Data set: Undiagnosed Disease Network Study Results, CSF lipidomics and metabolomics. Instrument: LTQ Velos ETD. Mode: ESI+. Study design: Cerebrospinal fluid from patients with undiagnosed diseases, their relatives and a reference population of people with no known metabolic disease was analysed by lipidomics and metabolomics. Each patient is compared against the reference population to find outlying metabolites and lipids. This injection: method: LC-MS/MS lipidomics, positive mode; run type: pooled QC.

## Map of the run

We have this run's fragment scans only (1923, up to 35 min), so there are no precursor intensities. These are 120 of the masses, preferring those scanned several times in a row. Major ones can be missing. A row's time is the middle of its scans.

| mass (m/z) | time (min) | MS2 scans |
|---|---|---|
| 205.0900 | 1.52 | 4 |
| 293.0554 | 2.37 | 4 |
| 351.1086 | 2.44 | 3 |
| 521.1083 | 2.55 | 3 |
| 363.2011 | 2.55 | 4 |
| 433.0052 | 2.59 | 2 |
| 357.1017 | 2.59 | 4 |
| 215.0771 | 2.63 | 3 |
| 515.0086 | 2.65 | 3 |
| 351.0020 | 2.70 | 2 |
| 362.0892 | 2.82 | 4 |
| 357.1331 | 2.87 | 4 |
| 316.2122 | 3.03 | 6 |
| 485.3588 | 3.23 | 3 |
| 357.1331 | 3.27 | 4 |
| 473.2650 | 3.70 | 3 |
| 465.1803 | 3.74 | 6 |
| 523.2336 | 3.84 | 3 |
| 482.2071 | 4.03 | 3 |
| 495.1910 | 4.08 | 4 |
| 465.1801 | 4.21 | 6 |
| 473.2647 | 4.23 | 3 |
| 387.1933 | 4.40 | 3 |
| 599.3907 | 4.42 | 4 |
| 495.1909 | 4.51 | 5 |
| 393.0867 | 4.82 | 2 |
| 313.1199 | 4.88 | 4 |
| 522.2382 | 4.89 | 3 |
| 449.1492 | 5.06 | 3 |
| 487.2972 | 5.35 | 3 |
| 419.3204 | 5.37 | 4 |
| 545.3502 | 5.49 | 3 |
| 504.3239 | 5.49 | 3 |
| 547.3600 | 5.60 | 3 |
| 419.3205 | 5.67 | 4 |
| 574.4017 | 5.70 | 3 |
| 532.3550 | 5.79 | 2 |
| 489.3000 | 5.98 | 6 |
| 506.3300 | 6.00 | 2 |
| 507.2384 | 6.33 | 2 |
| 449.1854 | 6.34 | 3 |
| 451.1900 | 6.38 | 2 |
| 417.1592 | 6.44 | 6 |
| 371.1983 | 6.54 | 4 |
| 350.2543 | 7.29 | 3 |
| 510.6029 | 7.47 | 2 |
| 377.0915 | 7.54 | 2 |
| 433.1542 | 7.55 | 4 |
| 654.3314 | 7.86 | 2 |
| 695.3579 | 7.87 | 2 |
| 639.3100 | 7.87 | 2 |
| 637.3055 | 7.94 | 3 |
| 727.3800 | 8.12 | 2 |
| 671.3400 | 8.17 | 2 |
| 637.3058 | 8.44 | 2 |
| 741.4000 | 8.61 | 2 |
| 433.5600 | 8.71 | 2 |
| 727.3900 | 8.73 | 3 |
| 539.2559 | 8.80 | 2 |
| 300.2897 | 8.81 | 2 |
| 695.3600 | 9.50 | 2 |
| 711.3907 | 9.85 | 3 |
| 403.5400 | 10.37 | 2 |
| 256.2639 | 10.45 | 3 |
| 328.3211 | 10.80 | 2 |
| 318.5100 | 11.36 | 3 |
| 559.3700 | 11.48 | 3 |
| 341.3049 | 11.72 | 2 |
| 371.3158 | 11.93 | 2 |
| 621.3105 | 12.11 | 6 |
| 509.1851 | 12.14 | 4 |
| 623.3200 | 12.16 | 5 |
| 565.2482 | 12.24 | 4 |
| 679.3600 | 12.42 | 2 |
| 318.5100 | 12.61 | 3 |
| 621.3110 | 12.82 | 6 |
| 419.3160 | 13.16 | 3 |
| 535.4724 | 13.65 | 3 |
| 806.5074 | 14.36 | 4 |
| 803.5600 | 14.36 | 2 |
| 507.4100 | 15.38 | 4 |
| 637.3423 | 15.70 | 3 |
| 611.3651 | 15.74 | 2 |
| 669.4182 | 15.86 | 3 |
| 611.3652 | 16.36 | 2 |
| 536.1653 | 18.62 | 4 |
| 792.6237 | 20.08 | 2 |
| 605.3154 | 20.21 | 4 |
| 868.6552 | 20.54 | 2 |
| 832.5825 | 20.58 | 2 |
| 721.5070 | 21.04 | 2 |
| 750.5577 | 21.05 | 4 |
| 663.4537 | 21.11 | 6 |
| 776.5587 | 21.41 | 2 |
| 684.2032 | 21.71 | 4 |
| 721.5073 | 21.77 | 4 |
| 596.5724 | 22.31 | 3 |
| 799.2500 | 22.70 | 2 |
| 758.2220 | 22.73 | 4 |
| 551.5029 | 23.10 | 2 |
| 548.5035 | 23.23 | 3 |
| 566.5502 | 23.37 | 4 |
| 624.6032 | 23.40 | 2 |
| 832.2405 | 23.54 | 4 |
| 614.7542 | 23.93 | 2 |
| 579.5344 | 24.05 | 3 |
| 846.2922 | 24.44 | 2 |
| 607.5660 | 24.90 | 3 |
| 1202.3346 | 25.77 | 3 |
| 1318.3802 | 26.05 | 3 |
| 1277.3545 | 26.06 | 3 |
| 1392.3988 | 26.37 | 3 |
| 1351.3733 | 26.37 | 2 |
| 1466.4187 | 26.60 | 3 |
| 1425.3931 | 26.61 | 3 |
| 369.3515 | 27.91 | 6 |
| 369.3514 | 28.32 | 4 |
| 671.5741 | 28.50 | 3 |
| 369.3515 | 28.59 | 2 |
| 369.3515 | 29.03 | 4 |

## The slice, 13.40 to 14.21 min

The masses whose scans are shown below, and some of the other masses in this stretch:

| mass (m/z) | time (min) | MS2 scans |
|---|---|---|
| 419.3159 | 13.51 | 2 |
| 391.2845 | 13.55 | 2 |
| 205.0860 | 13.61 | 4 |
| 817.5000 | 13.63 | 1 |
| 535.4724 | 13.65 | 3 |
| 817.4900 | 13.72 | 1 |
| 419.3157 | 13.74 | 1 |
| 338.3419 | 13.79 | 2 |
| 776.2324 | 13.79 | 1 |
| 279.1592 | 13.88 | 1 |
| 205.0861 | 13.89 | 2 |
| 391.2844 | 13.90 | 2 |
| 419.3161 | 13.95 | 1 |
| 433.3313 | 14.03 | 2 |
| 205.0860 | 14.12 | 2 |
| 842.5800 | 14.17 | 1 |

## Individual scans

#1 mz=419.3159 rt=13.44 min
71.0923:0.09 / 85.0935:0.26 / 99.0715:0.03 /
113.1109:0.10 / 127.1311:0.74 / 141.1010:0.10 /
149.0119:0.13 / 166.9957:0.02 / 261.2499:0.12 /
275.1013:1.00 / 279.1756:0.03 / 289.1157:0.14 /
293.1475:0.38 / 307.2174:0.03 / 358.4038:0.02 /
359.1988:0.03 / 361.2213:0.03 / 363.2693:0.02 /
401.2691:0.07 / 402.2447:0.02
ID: Best ion formula, uncertain: C26H43O4+. A better scan would help confirm this. Some main peaks are unassigned, so the spectrum may be mixed.

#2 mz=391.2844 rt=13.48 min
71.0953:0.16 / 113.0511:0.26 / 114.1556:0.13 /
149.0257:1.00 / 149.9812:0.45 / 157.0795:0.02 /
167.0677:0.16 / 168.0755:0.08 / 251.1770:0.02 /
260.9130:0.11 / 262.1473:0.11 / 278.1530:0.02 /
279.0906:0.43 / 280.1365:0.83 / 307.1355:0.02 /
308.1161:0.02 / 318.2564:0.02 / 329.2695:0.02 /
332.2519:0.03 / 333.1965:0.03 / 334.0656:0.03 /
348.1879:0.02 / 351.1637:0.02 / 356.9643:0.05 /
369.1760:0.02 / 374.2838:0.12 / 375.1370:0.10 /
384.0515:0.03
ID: Best ion formula, uncertain: C24H39O4+. Some main peaks are unassigned, so the spectrum may be mixed.

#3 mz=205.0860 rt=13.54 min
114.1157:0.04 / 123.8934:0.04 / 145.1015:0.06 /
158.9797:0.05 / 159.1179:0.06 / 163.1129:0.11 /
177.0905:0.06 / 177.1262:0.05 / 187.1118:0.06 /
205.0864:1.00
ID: Best ion formula, uncertain: C12H13O3+. A better scan would help confirm this.

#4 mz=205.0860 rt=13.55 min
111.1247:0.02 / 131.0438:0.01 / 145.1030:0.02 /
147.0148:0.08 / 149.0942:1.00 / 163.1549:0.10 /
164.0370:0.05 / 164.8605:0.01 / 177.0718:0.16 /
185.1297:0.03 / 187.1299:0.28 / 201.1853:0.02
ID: Best ion formula, uncertain: C12H13O3+. A better scan would help confirm this. Some main peaks are unassigned, so the spectrum may be mixed.

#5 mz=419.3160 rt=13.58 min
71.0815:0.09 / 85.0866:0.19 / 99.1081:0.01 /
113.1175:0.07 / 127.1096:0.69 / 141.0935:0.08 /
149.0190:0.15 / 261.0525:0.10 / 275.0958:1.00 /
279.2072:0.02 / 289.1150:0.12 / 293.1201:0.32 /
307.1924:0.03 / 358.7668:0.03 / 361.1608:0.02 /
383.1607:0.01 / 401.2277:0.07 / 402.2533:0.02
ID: Best ion formula, uncertain: C26H43O4+. A better scan would help confirm this. Some main peaks are unassigned, so the spectrum may be mixed.

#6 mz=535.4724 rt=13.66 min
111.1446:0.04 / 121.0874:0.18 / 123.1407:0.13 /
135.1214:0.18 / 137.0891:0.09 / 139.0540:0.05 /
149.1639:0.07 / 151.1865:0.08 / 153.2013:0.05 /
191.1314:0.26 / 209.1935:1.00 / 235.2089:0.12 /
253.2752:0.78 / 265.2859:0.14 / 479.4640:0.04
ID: Best ion formula, uncertain: C34H63O4+.

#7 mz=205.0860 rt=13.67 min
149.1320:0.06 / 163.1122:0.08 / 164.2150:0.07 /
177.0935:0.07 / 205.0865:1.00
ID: Best ion formula, uncertain: C12H13O3+.

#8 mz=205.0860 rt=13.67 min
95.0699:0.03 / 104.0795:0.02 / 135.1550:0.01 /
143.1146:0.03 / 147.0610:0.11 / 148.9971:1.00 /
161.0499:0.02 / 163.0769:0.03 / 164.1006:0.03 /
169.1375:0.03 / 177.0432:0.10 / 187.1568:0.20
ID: Best ion formula, uncertain: C12H13O3+. A better scan would help confirm this. Some main peaks are unassigned, so the spectrum may be mixed.

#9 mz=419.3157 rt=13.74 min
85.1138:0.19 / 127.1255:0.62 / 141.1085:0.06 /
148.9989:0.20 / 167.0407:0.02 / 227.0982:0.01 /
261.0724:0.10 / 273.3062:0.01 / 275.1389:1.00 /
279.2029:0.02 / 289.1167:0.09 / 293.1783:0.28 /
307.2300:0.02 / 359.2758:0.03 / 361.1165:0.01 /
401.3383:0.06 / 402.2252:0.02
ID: Ion formula C26H43O4+; adduct and structure open. A better scan would help confirm this. Some main peaks are unassigned, so the spectrum may be mixed.

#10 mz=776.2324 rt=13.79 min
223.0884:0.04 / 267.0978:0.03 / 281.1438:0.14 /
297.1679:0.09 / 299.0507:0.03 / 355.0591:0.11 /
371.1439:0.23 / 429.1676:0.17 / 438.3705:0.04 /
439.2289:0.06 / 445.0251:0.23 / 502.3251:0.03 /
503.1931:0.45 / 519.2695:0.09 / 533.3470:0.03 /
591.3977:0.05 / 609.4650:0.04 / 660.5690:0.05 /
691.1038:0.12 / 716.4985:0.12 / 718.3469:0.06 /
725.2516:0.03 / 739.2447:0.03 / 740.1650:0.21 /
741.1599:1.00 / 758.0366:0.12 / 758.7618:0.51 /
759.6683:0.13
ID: Likely siloxane background ion. A better scan would help confirm this.

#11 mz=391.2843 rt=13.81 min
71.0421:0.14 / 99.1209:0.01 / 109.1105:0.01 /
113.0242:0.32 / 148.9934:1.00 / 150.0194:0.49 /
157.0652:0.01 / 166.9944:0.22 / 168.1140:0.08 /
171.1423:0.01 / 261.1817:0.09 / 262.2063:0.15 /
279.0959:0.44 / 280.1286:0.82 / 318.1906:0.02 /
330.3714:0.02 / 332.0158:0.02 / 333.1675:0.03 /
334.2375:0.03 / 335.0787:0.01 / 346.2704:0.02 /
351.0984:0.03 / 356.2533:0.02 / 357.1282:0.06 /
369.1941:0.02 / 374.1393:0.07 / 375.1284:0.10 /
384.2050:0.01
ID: Best ion formula, uncertain: C24H39O4+. Some main peaks are unassigned, so the spectrum may be mixed.

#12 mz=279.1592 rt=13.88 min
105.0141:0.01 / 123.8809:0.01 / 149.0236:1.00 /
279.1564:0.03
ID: Likely formula C16H22O4 ([M+H]+, ion C16H23O4+). Class: Benzene and substituted derivatives.
Peak formulas, by exact mass: 149.0236 C8H5O3+ loss of C8H18O | 279.1564 precursor
Candidates for C16H22O4 [M+H]+, with the chance of each: Dibutyl phthalate, CCCCOC(=O)c1ccccc1C(=O)OCCCC (0.34) | Diisobutyl phthalate, CC(C)COC(=O)c1ccccc1C(=O)OCC(C)C (0.07) | Octyl hydrogen phthalate, CCCCCCCCOC(=O)c1ccccc1C(=O)O (0.06) | none of these (0.53)

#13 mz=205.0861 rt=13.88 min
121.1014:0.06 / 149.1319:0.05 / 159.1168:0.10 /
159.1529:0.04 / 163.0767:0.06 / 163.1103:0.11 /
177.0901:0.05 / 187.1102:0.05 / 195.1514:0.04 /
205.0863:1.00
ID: Ion formula C12H13O3+; adduct and structure open. A better scan would help confirm this.

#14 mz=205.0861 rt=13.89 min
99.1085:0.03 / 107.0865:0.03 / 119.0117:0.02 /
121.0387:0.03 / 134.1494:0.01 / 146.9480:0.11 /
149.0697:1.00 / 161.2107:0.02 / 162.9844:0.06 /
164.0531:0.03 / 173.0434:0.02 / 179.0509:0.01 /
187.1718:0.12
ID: Ion formula C12H13O3+; adduct and structure open. A better scan would help confirm this. Some main peaks are unassigned, so the spectrum may be mixed.

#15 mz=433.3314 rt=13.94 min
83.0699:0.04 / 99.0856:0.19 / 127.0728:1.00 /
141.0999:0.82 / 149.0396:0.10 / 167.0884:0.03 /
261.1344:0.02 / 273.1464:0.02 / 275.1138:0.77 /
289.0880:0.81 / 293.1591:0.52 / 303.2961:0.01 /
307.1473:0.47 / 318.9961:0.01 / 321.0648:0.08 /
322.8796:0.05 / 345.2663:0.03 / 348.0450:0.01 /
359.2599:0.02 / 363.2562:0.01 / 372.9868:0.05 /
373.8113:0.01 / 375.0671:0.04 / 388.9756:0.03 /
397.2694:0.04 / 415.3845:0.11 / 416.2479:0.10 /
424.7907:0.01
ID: Best ion formula, uncertain: C27H45O4+. A better scan would help confirm this. Some main peaks are unassigned, so the spectrum may be mixed.

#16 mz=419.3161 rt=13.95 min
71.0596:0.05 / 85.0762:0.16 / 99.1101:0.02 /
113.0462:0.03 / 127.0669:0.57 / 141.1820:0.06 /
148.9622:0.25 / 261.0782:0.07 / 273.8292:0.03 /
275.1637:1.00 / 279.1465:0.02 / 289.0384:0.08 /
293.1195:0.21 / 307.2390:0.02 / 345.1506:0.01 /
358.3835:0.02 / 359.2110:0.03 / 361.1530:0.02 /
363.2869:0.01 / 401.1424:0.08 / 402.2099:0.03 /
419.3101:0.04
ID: Best ion formula, uncertain: C26H43O4+. A better scan would help confirm this. Some main peaks are unassigned, so the spectrum may be mixed.

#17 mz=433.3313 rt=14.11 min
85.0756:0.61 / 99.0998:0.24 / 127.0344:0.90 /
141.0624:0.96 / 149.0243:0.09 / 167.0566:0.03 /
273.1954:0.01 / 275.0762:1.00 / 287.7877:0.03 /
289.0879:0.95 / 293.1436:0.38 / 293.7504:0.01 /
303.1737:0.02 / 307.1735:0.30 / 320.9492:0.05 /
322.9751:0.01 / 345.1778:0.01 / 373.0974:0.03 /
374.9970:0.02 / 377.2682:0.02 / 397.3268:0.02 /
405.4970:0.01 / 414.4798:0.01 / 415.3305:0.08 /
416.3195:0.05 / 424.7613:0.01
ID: Ion formula C27H45O4+; adduct and structure open. A better scan would help confirm this. Some main peaks are unassigned, so the spectrum may be mixed.

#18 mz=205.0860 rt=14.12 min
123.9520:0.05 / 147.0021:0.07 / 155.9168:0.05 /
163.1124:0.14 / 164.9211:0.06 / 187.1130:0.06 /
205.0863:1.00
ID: Best ion formula, uncertain: C12H13O3+. A better scan would help confirm this.

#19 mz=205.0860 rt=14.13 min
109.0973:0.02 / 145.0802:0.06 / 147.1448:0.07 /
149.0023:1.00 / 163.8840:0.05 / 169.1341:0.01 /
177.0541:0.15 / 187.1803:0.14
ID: Likely formula C12H12O3 ([M+H]+, ion C12H13O3+). Some main peaks are unassigned, so the spectrum may be mixed.

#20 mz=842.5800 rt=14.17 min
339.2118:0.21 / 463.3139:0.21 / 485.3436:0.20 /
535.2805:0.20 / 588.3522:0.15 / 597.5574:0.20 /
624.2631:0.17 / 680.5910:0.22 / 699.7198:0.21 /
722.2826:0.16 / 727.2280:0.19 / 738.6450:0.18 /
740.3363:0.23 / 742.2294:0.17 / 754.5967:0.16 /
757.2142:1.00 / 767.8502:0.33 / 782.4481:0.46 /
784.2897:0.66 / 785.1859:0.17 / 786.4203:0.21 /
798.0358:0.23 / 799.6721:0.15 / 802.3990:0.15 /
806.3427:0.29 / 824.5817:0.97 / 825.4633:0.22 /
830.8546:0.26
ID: Best ion formula, uncertain: C50H76N5O6+. This ion alone may not settle the call.

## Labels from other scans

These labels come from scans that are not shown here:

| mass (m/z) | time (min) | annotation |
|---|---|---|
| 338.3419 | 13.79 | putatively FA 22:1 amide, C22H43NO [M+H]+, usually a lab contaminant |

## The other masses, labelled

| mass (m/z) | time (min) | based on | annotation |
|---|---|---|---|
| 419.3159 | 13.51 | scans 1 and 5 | tentatively C26H43O4+ (the spectrum may be mixed) |
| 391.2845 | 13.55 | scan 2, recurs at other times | tentatively C24H39O4+ (the spectrum may be mixed) (perhaps background, or a peak's tail) |
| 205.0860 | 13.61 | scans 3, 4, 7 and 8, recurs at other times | tentatively C12H13O3+ (perhaps background, or a peak's tail) |
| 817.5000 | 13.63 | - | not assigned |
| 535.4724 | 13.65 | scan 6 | tentatively C34H63O4+ |
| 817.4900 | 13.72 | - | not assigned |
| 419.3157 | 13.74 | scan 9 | probably C26H43O4+ (the spectrum may be mixed) |
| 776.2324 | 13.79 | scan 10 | probably a siloxane background ion |
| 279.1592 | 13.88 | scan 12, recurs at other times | probably C16H22O4 [M+H]+ (perhaps background, or a peak's tail) |
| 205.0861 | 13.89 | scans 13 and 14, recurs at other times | probably C12H13O3+ (perhaps background, or a peak's tail) |
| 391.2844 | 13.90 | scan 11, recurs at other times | tentatively C24H39O4+ (the spectrum may be mixed) (perhaps background, or a peak's tail) |
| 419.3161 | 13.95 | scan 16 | tentatively C26H43O4+ (the spectrum may be mixed) |
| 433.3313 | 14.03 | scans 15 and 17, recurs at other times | tentatively C27H45O4+ (the spectrum may be mixed) (perhaps background, or a peak's tail) |
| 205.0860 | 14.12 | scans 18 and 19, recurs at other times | probably C12H12O3 [M+H]+ (the spectrum may be mixed) (perhaps background, or a peak's tail) |
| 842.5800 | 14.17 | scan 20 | tentatively C50H76N5O6+ |